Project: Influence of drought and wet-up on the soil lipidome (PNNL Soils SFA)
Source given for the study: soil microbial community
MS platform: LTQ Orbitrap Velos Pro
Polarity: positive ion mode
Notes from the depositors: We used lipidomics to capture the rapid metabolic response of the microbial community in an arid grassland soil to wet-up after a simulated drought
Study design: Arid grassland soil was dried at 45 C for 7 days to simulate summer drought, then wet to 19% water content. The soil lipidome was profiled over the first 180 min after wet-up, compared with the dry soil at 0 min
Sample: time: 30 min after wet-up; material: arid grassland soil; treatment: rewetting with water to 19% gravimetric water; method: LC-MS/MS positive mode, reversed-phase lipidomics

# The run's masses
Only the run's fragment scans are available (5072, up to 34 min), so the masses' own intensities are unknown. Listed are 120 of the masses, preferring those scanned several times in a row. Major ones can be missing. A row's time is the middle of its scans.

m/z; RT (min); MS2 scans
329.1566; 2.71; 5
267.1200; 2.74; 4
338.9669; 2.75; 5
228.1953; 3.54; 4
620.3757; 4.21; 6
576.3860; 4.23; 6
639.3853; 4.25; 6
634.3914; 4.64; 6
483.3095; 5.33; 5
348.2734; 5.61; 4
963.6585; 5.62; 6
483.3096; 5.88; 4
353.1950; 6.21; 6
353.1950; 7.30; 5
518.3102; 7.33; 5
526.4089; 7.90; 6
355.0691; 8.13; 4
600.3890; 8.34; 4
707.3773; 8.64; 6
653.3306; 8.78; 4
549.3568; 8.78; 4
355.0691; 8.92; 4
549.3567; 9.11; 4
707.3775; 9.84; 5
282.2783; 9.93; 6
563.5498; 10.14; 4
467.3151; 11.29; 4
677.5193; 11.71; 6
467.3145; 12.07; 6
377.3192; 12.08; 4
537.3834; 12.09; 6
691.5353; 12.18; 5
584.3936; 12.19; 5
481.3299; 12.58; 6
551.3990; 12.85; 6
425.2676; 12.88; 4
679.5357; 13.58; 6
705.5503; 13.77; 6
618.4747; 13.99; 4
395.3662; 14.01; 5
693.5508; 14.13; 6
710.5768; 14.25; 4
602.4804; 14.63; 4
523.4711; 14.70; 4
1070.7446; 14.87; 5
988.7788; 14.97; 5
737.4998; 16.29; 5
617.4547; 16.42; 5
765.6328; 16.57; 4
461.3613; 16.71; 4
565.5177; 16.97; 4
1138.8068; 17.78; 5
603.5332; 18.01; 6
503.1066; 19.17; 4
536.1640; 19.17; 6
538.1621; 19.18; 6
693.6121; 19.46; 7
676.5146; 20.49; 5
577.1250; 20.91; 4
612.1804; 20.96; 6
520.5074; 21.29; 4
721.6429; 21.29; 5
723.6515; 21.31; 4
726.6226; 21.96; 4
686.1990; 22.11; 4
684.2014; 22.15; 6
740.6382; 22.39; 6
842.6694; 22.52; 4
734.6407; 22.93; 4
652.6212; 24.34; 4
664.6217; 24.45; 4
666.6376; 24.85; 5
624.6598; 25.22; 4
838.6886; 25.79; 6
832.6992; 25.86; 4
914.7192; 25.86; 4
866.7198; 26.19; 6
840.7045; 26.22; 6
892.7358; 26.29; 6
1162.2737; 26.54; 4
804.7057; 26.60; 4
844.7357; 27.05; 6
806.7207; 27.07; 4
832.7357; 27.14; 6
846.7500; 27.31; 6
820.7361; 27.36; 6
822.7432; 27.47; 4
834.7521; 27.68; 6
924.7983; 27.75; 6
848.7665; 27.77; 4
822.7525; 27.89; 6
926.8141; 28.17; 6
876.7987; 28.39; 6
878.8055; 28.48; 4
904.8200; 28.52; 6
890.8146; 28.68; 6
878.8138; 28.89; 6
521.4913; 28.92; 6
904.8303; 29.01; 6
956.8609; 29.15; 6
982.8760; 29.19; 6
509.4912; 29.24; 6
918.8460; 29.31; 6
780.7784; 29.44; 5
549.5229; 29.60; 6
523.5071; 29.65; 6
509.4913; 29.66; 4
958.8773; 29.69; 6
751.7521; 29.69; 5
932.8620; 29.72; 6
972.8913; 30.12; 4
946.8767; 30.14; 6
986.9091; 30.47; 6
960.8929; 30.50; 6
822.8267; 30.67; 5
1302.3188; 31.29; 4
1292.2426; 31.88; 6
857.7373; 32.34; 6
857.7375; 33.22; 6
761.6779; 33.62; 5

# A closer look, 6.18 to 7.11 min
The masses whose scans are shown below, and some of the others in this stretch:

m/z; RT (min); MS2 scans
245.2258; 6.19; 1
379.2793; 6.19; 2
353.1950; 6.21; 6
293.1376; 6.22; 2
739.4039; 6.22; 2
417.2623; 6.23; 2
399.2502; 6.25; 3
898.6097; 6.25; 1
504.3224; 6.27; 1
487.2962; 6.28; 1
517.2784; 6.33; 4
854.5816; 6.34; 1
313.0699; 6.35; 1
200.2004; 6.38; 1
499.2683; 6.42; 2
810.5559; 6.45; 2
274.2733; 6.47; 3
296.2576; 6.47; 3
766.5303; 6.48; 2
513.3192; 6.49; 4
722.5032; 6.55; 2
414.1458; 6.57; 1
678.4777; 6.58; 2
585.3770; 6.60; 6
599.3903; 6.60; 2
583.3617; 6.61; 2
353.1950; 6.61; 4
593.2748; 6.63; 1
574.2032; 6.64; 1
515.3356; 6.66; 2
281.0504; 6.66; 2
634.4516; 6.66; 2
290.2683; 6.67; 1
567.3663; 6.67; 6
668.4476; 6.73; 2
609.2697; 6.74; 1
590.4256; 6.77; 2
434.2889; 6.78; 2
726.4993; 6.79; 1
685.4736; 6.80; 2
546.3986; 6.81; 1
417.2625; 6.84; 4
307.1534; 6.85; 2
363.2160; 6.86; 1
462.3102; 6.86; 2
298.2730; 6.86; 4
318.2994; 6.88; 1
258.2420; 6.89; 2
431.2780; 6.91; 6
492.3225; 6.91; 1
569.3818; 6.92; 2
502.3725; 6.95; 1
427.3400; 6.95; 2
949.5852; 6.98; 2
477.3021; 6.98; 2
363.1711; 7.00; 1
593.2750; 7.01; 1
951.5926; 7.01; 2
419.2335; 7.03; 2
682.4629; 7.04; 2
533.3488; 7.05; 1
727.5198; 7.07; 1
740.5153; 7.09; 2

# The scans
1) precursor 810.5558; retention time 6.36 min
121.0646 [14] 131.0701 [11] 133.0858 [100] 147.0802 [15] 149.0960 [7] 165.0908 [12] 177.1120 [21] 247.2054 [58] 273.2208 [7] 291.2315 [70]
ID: [M+NH4]+ of C41H76O14; a weak lead is CCCCCCCCCc1ccc(OCCOCCOCCOCCOCCOCCOCCOCCOCCOCCOCCOCCOCCO)cc1 or something close to it. Confidence 0.53. Likely class: Phenol ethers.
Peaks:
  m/z 291.2315 C19H31O2+
  m/z 273.2208 C19H29O+
  m/z 247.2054 C17H27O+
  m/z 177.1120 C8H17O4+
  m/z 165.0908 C10H13O2+
  m/z 149.0960 C10H13O+
  m/z 147.0802 C10H11O+
  m/z 133.0858 C6H13O3+
  m/z 131.0701 C6H11O3+
  m/z 121.0646 C8H9O+
Ranked candidates for C41H76O14 [M+NH4]+:
  CCCCCCCCCc1ccc(OCCOCCOCCOCCOCCOCCOCCOCCOCCOCCOCCOCCOCCO)cc1: 38%
  CCC(C)CCC(CC)c1ccc(OCCOCCOCCOCCOCCOCCOCCOCCOCCOCCOCCOCCOCCO)cc1: 6%
  CCCCCCC(C)(C)c1ccc(OCCOCCOCCOCCOCCOCCOCCOCCOCCOCCOCCOCCOCCO)cc1: 5%
  CCCCCC(C)(CC)c1ccc(OCCOCCOCCOCCOCCOCCOCCOCCOCCOCCOCCOCCOCCO)cc1: 4%
  not listed: 47%

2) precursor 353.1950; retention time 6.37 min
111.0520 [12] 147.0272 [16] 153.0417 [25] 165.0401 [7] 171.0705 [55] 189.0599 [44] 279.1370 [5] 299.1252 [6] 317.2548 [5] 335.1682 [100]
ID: Composition C19H29O6+; not identified further. This scan alone may not settle the call. Much of the strong signal is not assigned to this ion.

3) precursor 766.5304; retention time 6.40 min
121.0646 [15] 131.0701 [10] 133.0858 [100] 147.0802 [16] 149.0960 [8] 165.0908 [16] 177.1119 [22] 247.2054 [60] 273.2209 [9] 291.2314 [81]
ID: [M+NH4]+ of C39H72O13; a weak lead is CCCCCCCCCc1ccc(OCCOCCOCCOCCOCCOCCOCCOCCOCCOCCOCCOCCO)cc1 or something close to it. Confidence 0.53.
Peaks:
  m/z 291.2314 C19H31O2+
  m/z 273.2209 C19H29O+
  m/z 247.2054 C17H27O+
  m/z 177.1119 C8H17O4+
  m/z 165.0908 C10H13O2+
  m/z 149.0960 C10H13O+
  m/z 147.0802 C10H11O+
  m/z 133.0858 C6H13O3+
  m/z 131.0701 C6H11O3+
  m/z 121.0646 C8H9O+
Ranked candidates for C39H72O13 [M+NH4]+:
  CCCCCCCCCc1ccc(OCCOCCOCCOCCOCCOCCOCCOCCOCCOCCOCCOCCO)cc1: 36%
  CCC(C)CCC(CC)c1ccc(OCCOCCOCCOCCOCCOCCOCCOCCOCCOCCOCCOCCO)cc1: 4%
  CCCCCCC(C)(C)c1ccc(OCCOCCOCCOCCOCCOCCOCCOCCOCCOCCOCCOCCO)cc1: 3%
  not listed: 57%

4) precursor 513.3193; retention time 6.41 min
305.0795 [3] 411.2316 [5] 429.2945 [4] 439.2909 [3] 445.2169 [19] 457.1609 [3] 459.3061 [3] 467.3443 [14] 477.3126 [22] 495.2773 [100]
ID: Composition C31H45O6+; not identified further. This scan alone may not settle the call. Much of the strong signal is not assigned to this ion.

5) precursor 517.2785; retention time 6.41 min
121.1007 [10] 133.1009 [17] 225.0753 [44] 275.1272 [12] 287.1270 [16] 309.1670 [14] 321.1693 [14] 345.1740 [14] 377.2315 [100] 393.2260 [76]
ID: Fragments with one fitting formula: 133.1009 C10H13+, 121.1007 C9H13+.

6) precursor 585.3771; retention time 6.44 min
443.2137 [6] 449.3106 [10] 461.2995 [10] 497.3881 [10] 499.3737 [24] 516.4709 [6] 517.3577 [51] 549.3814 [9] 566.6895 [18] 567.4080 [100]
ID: Composition C35H53O7+; not identified further. This scan alone may not settle the call. Much of the strong signal is not assigned to this ion.

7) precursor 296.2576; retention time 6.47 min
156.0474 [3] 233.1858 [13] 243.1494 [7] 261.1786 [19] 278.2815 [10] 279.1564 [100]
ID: Composition C18H34NO2+; not identified further. This scan alone may not settle the call. Much of the strong signal is not assigned to this ion.

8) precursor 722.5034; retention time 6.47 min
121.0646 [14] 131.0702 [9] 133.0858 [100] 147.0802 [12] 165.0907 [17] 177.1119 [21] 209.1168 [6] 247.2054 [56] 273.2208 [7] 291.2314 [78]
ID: [M+NH4]+ of C37H68O12; a weak lead is CCCCCCCCCc1ccc(OCCOCCOCCOCCOCCOCCOCCOCCOCCOCCOCCO)cc1 or something close to it. Confidence 0.53. Likely class: Phenol ethers.
Peaks:
  m/z 291.2314 C19H31O2+
  m/z 273.2208 C19H29O+
  m/z 247.2054 C17H27O+
  m/z 209.1168 C12H17O3+
  m/z 177.1119 C8H17O4+
  m/z 165.0907 C10H13O2+
  m/z 147.0802 C10H11O+
  m/z 133.0858 C6H13O3+
  m/z 131.0702 C6H11O3+
  m/z 121.0646 C8H9O+
Ranked candidates for C37H68O12 [M+NH4]+:
  CCCCCCCCCc1ccc(OCCOCCOCCOCCOCCOCCOCCOCCOCCOCCOCCO)cc1: 39%
  CCCCCCC(C)(C)c1ccc(OCCOCCOCCOCCOCCOCCOCCOCCOCCOCCOCCO)cc1: 5%
  CCC(C)CCC(CC)c1ccc(OCCOCCOCCOCCOCCOCCOCCOCCOCCOCCOCCO)cc1: 5%
  CCCCCC(C)(CC)c1ccc(OCCOCCOCCOCCOCCOCCOCCOCCOCCOCCOCCO)cc1: 4%
  not listed: 47%

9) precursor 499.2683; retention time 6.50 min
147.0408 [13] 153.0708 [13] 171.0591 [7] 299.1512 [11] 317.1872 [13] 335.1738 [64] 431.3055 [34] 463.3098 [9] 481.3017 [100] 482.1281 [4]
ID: Best ion formula, uncertain: C29H39O7+. This scan alone may not settle the call. Much of the strong signal is not assigned to this ion.

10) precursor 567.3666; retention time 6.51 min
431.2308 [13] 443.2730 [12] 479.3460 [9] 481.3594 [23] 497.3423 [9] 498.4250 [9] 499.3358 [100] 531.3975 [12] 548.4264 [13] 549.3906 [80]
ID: Composition C35H51O6+; not identified further. This scan alone may not settle the call. Much of the strong signal is not assigned to this ion.

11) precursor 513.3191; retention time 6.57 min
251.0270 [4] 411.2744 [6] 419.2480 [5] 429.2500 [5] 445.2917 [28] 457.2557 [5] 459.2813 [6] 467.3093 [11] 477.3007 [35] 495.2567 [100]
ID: Composition C31H45O6+; not identified further. This scan alone may not settle the call. Much of the strong signal is not assigned to this ion.

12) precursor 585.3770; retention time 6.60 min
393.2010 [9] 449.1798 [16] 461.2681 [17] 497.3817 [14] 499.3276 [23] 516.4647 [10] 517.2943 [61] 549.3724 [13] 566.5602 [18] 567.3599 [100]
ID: Best ion formula, uncertain: C35H53O7+. Much of the strong signal is not assigned to this ion.

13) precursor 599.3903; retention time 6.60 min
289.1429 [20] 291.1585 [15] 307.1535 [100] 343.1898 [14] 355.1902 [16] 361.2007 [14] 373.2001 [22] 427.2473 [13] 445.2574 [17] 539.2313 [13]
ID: Best ion formula, uncertain: C36H55O7+. Confidence 0.74.
Peaks:
  m/z 445.2574 C26H37O6+ (loss of C10H18O)
  m/z 427.2473 C26H35O5+ (loss of C10H20O2)
  m/z 373.2001 C22H29O5+
  m/z 361.2007 C21H29O5+
  m/z 355.1902 C22H27O4+
  m/z 343.1898 C21H27O4+
  m/z 307.1535 C17H23O5+
  m/z 291.1585 C17H23O4+
  m/z 289.1429 C17H21O4+

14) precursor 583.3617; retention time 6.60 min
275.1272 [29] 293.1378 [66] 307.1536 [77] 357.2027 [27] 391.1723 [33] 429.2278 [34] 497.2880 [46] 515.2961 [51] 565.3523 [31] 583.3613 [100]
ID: Ion C35H51O7+, likely [M+H]+ of C35H50O7; structure open. Confidence 0.83. Likely class: Prenol lipids.
Peaks:
  m/z 583.3613 precursor
  m/z 565.3523 C35H49O6+ (loss of H2O)
  m/z 497.2880 C30H41O6+ (loss of C5H10O)
  m/z 429.2278 C25H33O6+ (loss of C10H18O)
  m/z 391.1723 C21H27O7+ (loss of C14H24)
  m/z 307.1536 C17H23O5+
  m/z 293.1378 C16H21O5+
  m/z 275.1272 C16H19O4+

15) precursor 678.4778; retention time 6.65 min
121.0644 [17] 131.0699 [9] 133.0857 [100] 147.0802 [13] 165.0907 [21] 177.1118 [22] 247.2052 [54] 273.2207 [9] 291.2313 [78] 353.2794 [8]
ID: [M+NH4]+ of C35H64O11; a weak lead is CCCCCCCCCc1ccc(OCCOCCOCCOCCOCCOCCOCCOCCOCCOCCO)cc1 or something close to it. Confidence 0.53. Likely class: Phenol ethers.
Peaks:
  m/z 291.2313 C19H31O2+
  m/z 273.2207 C19H29O+
  m/z 247.2052 C17H27O+
  m/z 177.1118 C8H17O4+
  m/z 165.0907 C10H13O2+
  m/z 147.0802 C10H11O+
  m/z 133.0857 C6H13O3+
  m/z 131.0699 C6H11O3+
  m/z 121.0644 C8H9O+
Ranked candidates for C35H64O11 [M+NH4]+:
  CCCCCCCCCc1ccc(OCCOCCOCCOCCOCCOCCOCCOCCOCCOCCO)cc1: 34%
  CC(C)CC(C)CC(C)c1ccc(OCCOCCOCCOCCOCCOCCOCCOCCOCCOCCO)cc1: 6%
  CCC(C)CCC(CC)c1ccc(OCCOCCOCCOCCOCCOCCOCCOCCOCCOCCO)cc1: 6%
  CCCCCCC(C)(C)c1ccc(OCCOCCOCCOCCOCCOCCOCCOCCOCCOCCO)cc1: 4%
  CC(C)CCCCCCc1ccc(OCCOCCOCCOCCOCCOCCOCCOCCOCCOCCO)cc1: 3%
  not listed: 47%

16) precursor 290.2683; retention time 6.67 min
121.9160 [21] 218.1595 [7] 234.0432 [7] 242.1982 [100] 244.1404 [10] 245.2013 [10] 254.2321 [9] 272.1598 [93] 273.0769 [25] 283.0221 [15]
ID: Best ion formula, uncertain: C16H36NO3+. This scan alone may not settle the call. Much of the strong signal is not assigned to this ion.

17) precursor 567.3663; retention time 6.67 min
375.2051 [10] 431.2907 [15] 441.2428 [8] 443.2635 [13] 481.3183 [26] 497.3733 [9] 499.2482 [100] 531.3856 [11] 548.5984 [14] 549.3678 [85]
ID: Composition C35H51O6+; not identified further. This scan alone may not settle the call. Much of the strong signal is not assigned to this ion.

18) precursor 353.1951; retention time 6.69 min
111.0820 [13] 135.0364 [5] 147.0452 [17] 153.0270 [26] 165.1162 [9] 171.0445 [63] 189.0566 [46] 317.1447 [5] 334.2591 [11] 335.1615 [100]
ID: Composition C19H29O6+; not identified further. This scan alone may not settle the call. Much of the strong signal is not assigned to this ion.

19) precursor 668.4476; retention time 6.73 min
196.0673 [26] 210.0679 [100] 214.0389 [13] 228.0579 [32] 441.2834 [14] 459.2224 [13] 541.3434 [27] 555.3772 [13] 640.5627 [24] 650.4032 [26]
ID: [M+H]+ of C35H61N3O9; a weak lead is CCC(C)C1C(=O)OC(C(C)C)C(=O)N(C)C(CC(C)C)C(=O)OC(C(C)C)C(=O)N(C)C(C(C)C)C(=O)OC(C(C)C)C(=O)N1C or something close to it. Confidence 0.52. Likely class: Peptidomimetics. This scan alone may not settle the call.
Peaks:
  m/z 555.3772 C33H51N2O5+
  m/z 441.2834 C24H41O7+
  m/z 210.0679 C14H10O2+•

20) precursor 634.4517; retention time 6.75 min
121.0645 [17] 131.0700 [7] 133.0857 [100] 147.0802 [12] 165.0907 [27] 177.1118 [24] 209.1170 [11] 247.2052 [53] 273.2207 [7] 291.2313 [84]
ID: [M+NH4]+ of C33H60O10; best candidate, uncertain: Nonoxynol-9, CCCCCCCCCc1ccc(OCCOCCOCCOCCOCCOCCOCCOCCOCCO)cc1. Confidence 0.52.
Peaks:
  m/z 291.2313 C19H31O2+
  m/z 273.2207 C19H29O+
  m/z 247.2052 C17H27O+
  m/z 209.1170 C12H17O3+
  m/z 177.1118 C8H17O4+
  m/z 165.0907 C10H13O2+
  m/z 147.0802 C10H11O+
  m/z 133.0857 C6H13O3+
  m/z 131.0700 C6H11O3+
  m/z 121.0645 C8H9O+
Ranked candidates for C33H60O10 [M+NH4]+:
  Nonoxynol-9, CCCCCCCCCc1ccc(OCCOCCOCCOCCOCCOCCOCCOCCOCCO)cc1: 52%
  CCC(C)CCC(CC)c1ccc(OCCOCCOCCOCCOCCOCCOCCOCCOCCO)cc1: 7%
  CCC(C)CC(C)(CC)c1ccc(OCCOCCOCCOCCOCCOCCOCCOCCOCCO)cc1: 6%
  CCCCCCC(C)(C)c1ccc(OCCOCCOCCOCCOCCOCCOCCOCCOCCO)cc1: 5%
  not listed: 30%

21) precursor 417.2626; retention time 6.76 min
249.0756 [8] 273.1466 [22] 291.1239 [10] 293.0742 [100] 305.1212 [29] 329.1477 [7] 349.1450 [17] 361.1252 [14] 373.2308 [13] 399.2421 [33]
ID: Best ion formula, uncertain: C25H37O5+. This scan alone may not settle the call. Much of the strong signal is not assigned to this ion.

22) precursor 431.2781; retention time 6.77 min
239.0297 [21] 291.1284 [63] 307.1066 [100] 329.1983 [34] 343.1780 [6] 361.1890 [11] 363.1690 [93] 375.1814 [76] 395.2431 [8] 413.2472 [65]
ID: Composition C26H39O5+; not identified further. This scan alone may not settle the call. Much of the strong signal is not assigned to this ion.

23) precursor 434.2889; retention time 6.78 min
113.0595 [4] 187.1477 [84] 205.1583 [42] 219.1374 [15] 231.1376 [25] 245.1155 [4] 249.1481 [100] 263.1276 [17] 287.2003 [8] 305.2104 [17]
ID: Best ion formula, uncertain: C25H40NO5+. Confidence 0.72.
Peaks:
  m/z 305.2104 C19H29O3+ (loss of C6H11NO2)
  m/z 287.2003 C19H27O2+ (loss of C6H13NO3)
  m/z 263.1276 C15H19O4+ (loss of C10H21NO)
  m/z 249.1481 C15H21O3+ (loss of C10H19NO2)
  m/z 245.1155 C15H17O3+ (loss of C10H23NO2)
  m/z 231.1376 C15H19O2+
  m/z 219.1374 C14H19O2+
  m/z 205.1583 C14H21O+
  m/z 187.1477 C14H19+
  m/z 113.0595 C6H9O2+

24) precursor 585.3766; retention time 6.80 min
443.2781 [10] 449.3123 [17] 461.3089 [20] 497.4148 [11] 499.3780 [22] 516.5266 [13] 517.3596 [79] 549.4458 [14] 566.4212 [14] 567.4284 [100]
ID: Composition C35H53O7+; not identified further. This scan alone may not settle the call. Much of the strong signal is not assigned to this ion.

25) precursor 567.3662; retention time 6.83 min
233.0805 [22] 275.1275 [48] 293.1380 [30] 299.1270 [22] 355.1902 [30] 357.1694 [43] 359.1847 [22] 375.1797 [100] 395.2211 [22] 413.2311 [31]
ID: Ion C35H51O6+, likely [M+H]+ of C35H50O6; structure open. Confidence 0.84.
Peaks:
  m/z 413.2311 C25H33O5+ (loss of C10H18O)
  m/z 395.2211 C25H31O4+ (loss of C10H20O2)
  m/z 375.1797 C21H27O6+ (loss of C14H24)
  m/z 359.1847 C21H27O5+
  m/z 357.1694 C21H25O5+
  m/z 355.1902 C22H27O4+
  m/z 299.1270 C18H19O4+
  m/z 293.1380 C16H21O5+
  m/z 275.1275 C16H19O4+
  m/z 233.0805 C13H13O4+

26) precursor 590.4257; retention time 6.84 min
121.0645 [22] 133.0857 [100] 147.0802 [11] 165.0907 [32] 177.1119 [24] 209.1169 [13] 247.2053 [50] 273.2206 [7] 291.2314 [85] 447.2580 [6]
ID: [M+NH4]+ of C31H56O9; a weak lead is CCCCCCCCCc1ccc(OCCOCCOCCOCCOCCOCCOCCOCCO)cc1 or something close to it. Confidence 0.52.
Peaks:
  m/z 447.2580 C22H39O9+ (loss of C9H21N)
  m/z 291.2314 C19H31O2+
  m/z 273.2206 C19H29O+
  m/z 247.2053 C17H27O+
  m/z 209.1169 C12H17O3+
  m/z 165.0907 C10H13O2+
  m/z 147.0802 C10H11O+
  m/z 121.0645 C8H9O+
Ranked candidates for C31H56O9 [M+NH4]+:
  CCCCCCCCCc1ccc(OCCOCCOCCOCCOCCOCCOCCOCCO)cc1: 32%
  CCCCCCC(C)(C)c1ccc(OCCOCCOCCOCCOCCOCCOCCOCCO)cc1: 6%
  CCC(C)CCC(CC)c1ccc(OCCOCCOCCOCCOCCOCCOCCOCCO)cc1: 4%
  CCCCC(CCCC)c1ccc(OCCOCCOCCOCCOCCOCCOCCOCCO)cc1: 4%
  CCCCCC(C)(CC)c1ccc(OCCOCCOCCOCCOCCOCCOCCOCCO)cc1: 3%
  not listed: 51%

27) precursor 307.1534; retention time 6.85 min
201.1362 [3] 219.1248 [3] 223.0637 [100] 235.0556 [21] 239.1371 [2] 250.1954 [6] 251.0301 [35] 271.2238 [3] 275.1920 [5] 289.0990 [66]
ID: Composition C17H23O5+; not identified further. This scan alone may not settle the call. Much of the strong signal is not assigned to this ion.

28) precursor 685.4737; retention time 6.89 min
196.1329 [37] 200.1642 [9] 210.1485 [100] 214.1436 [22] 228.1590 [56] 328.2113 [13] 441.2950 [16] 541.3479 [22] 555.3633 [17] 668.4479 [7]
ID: Appears at about the same time as scan 19, and together they fit one molecule, C35H61N3O9, as [M+H]+ there and [M+NH4]+ here. The ion is then C35H65N4O9+.
Peaks:
  m/z 668.4479 C35H62N3O9+ (loss of NH3)
  m/z 555.3633 C29H51N2O8+ (loss of C6H14N2O)
  m/z 541.3479 C28H49N2O8+ (loss of C7H16N2O)
  m/z 441.2950 C23H41N2O6+
  m/z 328.2113 C17H30NO5+
  m/z 228.1590 C12H22NO3+
  m/z 214.1436 C11H20NO3+
  m/z 210.1485 C12H20NO2+
  m/z 200.1642 C11H22NO2+
  m/z 196.1329 C11H18NO2+
Ranked candidates for C35H61N3O9 [M+NH4]+:
  Enniatin A1, CCC(C)C1C(=O)OC(C(C)C)C(=O)N(C)C(C(C)CC)C(=O)OC(C(C)C)C(=O)N(C)C(C(C)C)C(=O)OC(C(C)C)C(=O)N1C: 10%
  CCC(C)C1C(=O)OC(C(C)C)C(=O)N(C)C(CC(C)C)C(=O)OC(C(C)C)C(=O)N(C)C(C(C)C)C(=O)OC(C(C)C)C(=O)N1C: 3%
  not listed: 87%

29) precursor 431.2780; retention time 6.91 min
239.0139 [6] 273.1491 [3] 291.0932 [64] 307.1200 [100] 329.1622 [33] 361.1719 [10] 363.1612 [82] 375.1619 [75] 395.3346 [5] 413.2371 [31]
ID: Composition C26H39O5+; not identified further. This scan alone may not settle the call. Much of the strong signal is not assigned to this ion.

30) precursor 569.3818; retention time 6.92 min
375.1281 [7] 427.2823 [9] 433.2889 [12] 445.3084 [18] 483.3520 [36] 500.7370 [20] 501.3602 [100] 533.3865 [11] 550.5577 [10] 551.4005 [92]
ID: Composition C35H53O6+; not identified further. This scan alone may not settle the call. Much of the strong signal is not assigned to this ion.

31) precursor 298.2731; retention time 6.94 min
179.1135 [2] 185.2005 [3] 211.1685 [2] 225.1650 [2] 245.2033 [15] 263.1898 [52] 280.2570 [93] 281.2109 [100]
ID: Best ion formula, uncertain: C18H36NO2+. Much of the strong signal is not assigned to this ion.

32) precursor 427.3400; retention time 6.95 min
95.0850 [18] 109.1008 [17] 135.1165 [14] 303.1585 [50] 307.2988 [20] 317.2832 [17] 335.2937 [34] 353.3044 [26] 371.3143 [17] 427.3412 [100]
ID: Best ion formula, uncertain: C25H47O5+. Confidence 0.80.
Peaks:
  m/z 427.3412 precursor
  m/z 371.3143 C22H43O4+ (loss of C3H4O)
  m/z 353.3044 C22H41O3+ (loss of C3H6O2)
  m/z 335.2937 C22H39O2+ (loss of C3H8O3)
  m/z 317.2832 C22H37O+
  m/z 307.2988 C21H39O+ (loss of C4H8O4)
  m/z 135.1165 C10H15+
  m/z 109.1008 C8H13+
  m/z 95.0850 C7H11+

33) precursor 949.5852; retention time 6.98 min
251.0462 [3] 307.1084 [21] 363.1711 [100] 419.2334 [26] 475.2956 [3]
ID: Best ion formula, uncertain: C56H87O8P2+. Confidence 0.76.
Peaks:
  m/z 419.2334 C24H36O4P+
  m/z 363.1711 C20H28O4P+
  m/z 307.1084 C16H20O4P+

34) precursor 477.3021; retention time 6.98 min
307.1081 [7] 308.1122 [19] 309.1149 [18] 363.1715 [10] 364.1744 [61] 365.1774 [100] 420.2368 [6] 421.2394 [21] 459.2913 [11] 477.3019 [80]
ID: Losses from the precursor: H2O to 459.2913, C4H8 to 421.2394.

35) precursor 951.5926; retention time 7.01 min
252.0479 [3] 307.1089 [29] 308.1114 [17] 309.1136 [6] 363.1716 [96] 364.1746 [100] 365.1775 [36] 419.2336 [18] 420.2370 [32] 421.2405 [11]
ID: Best ion formula, uncertain: C56H87O8P2+. What was isolated is the M+2 isotope of that ion. Confidence 0.60.

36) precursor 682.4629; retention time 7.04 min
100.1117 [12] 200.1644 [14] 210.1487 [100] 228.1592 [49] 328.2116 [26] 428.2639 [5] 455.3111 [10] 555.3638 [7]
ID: Level 2: Enniatin A | C36H63N3O9 | [M+H]+ | CCC(C)C1C(=O)OC(C(C)C)C(=O)N(C)C(C(C)CC)C(=O)OC(C(C)C)C(=O)N(C)C(C(C)CC)C(=O)OC(C(C)C)C(=O)N1C Regioisomers cannot be ruled out by MS2. (Organic acids and derivatives > Peptidomimetics).
Peaks:
  m/z 555.3638 C29H51N2O8+ (loss of C7H13NO)
  m/z 455.3111 C24H43N2O6+
  m/z 428.2639 C22H38NO7+
  m/z 328.2116 C17H30NO5+
  m/z 228.1592 C12H22NO3+
  m/z 210.1487 C12H20NO2+
  m/z 200.1644 C11H22NO2+
  m/z 100.1117 C6H14N+

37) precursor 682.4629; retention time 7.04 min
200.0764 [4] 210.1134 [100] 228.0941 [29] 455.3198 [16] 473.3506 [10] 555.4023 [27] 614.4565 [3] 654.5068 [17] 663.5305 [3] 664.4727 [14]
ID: Composition C36H64N3O9+; not identified further. This scan alone may not settle the call.

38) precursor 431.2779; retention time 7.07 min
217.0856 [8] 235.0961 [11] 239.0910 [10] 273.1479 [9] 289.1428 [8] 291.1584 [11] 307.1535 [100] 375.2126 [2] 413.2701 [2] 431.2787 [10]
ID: Ion C26H39O5+, likely [M+H]+ of C26H38O5; structure open. Confidence 0.96.
Peaks:
  m/z 431.2787 precursor
  m/z 307.1535 C17H23O5+ (loss of C9H16)
  m/z 291.1584 C17H23O4+ (loss of C9H16O)
  m/z 289.1428 C17H21O4+ (loss of C9H18O)
  m/z 273.1479 C17H21O3+ (loss of C9H18O2)
  m/z 239.0910 C12H15O5+ (loss of C14H24)
  m/z 235.0961 C13H15O4+ (loss of C13H24O)
  m/z 217.0856 C13H13O3+
Ranked candidates for C26H38O5 [M+H]+:
  Lupulone C, CC(C)=CCC1(CC=C(C)C)C(=O)C(C(=O)CC(C)C)=C2OC(C(C)(C)O)CC2=C1O: 19%
  CC(C)=CCC1=C2OC(C(C)(C)O)CC2(CC=C(C)C)C(=O)C(C(=O)CC(C)C)=C1O: 6%
  CCC(C)C(=O)C1=C(O)C(CC=C(C)C)=C2OC(C(C)(C)O)CC2(CC=C(C)C)C1=O (in silico): 4%
  CCC(C)C(=O)C1=C2OC(C(C)(C)O)CC2=C(O)C(CC=C(C)C)(CC=C(C)C)C1=O: 3%
  not listed: 68%

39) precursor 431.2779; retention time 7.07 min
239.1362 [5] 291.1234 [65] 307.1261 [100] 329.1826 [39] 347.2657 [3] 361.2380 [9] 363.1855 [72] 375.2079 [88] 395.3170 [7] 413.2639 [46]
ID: Composition C26H39O5+; not identified further. This scan alone may not settle the call. Much of the strong signal is not assigned to this ion.

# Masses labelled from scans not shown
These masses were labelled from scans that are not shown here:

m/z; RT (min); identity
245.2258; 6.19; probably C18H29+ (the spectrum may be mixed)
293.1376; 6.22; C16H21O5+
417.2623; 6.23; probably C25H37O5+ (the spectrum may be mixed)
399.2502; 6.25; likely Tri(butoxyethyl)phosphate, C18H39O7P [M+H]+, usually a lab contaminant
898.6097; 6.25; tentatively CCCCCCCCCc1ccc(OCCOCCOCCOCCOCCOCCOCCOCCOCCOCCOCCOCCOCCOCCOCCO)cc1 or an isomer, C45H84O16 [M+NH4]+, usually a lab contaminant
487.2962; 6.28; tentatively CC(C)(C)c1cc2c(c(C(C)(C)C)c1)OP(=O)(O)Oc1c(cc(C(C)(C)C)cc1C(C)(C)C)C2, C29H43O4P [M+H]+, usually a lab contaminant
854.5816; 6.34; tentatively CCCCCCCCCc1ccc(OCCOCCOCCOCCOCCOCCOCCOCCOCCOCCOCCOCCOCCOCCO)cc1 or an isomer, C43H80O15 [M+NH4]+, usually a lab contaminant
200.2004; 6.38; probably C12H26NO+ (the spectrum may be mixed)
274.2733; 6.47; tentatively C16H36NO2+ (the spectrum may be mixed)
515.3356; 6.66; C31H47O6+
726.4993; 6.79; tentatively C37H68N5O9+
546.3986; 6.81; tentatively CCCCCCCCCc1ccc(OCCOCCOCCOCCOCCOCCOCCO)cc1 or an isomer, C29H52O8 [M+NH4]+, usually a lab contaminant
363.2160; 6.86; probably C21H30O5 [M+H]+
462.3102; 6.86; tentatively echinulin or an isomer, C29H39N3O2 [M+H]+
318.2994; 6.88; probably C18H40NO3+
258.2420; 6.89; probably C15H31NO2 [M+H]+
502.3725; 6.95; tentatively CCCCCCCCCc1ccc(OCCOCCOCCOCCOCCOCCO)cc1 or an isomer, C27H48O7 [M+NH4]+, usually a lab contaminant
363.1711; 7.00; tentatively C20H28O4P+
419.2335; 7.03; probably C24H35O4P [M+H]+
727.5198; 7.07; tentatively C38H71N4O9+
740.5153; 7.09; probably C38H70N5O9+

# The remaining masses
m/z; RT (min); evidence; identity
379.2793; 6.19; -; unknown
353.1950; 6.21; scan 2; probably C19H29O6+ (the spectrum may be mixed)
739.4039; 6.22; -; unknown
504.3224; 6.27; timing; probably [M+NH4]+ of the molecule that gives 487.2962 (C29H43O4P), usually a lab contaminant
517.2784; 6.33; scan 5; unknown
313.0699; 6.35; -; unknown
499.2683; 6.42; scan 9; tentatively C29H39O7+ (the spectrum may be mixed)
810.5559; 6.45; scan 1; tentatively CCCCCCCCCc1ccc(OCCOCCOCCOCCOCCOCCOCCOCCOCCOCCOCCOCCOCCO)cc1 or an isomer, C41H76O14 [M+NH4]+, usually a lab contaminant
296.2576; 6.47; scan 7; probably C18H34NO2+ (the spectrum may be mixed)
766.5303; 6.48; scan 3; tentatively CCCCCCCCCc1ccc(OCCOCCOCCOCCOCCOCCOCCOCCOCCOCCOCCOCCO)cc1 or an isomer, C39H72O13 [M+NH4]+, usually a lab contaminant
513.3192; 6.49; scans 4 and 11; probably C31H45O6+ (the spectrum may be mixed)
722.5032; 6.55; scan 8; tentatively CCCCCCCCCc1ccc(OCCOCCOCCOCCOCCOCCOCCOCCOCCOCCOCCO)cc1 or an isomer, C37H68O12 [M+NH4]+, usually a lab contaminant
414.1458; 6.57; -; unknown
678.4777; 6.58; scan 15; tentatively CCCCCCCCCc1ccc(OCCOCCOCCOCCOCCOCCOCCOCCOCCOCCO)cc1 or an isomer, C35H64O11 [M+NH4]+, usually a lab contaminant
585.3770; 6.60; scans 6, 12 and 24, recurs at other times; probably C35H53O7+ (the spectrum may be mixed) (perhaps background, or a peak's tail)
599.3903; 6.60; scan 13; tentatively C36H55O7+
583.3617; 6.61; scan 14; probably C35H50O7 [M+H]+
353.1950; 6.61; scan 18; probably C19H29O6+ (the spectrum may be mixed)
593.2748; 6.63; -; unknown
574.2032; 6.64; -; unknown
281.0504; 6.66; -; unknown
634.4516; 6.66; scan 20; tentatively Nonoxynol-9, C33H60O10 [M+NH4]+, usually a lab contaminant
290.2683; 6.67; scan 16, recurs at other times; tentatively C16H36NO3+ (the spectrum may be mixed) (perhaps background, or a peak's tail)
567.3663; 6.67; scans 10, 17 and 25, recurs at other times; probably C35H50O6 [M+H]+ (perhaps background, or a peak's tail)
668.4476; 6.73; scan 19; tentatively CCC(C)C1C(=O)OC(C(C)C)C(=O)N(C)C(CC(C)C)C(=O)OC(C(C)C)C(=O)N(C)C(C(C)C)C(=O)OC(C(C)C)C(=O)N1C or an isomer, C35H61N3O9 [M+H]+
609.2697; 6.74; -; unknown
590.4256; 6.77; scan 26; tentatively CCCCCCCCCc1ccc(OCCOCCOCCOCCOCCOCCOCCOCCO)cc1 or an isomer, C31H56O9 [M+NH4]+, usually a lab contaminant
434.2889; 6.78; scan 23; tentatively C25H40NO5+
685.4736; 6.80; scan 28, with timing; probably [M+NH4]+ of the molecule that gives 668.4476 (C35H61N3O9)
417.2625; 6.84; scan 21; tentatively C25H37O5+ (the spectrum may be mixed)
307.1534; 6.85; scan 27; probably C17H23O5+ (the spectrum may be mixed)
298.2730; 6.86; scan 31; tentatively C18H36NO2+ (the spectrum may be mixed)
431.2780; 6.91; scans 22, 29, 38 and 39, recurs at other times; probably C26H38O5 [M+H]+ (perhaps background, or a peak's tail)
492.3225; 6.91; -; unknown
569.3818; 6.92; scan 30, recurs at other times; probably C35H53O6+ (the spectrum may be mixed) (perhaps background, or a peak's tail)
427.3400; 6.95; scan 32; tentatively C25H47O5+
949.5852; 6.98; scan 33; tentatively C56H87O8P2+
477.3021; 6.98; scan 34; unknown
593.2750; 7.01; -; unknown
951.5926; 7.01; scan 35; perhaps an isotope peak of C56H87O8P2+
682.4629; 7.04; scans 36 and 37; putatively Enniatin A or an isomer, C36H63N3O9 [M+H]+
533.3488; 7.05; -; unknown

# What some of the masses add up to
- At 6.28 min, 2 masses probably come from one molecule, tentatively CC(C)(C)c1cc2c(c(C(C)(C)C)c1)OP(=O)(O)Oc1c(cc(C(C)(C)C)cc1C(C)(C)C)C2 (C29H43O4P), usually a lab contaminant: 487.2962 [M+H]+ and 504.3224 [M+NH4]+.
- At 6.73 min, 2 masses probably come from one molecule, tentatively CCC(C)C1C(=O)OC(C(C)C)C(=O)N(C)C(CC(C)C)C(=O)OC(C(C)C)C(=O)N(C)C(C(C)C)C(=O)OC(C(C)C)C(=O)N1C or an isomer (C35H61N3O9): 668.4476 [M+H]+ and 685.4736 [M+NH4]+.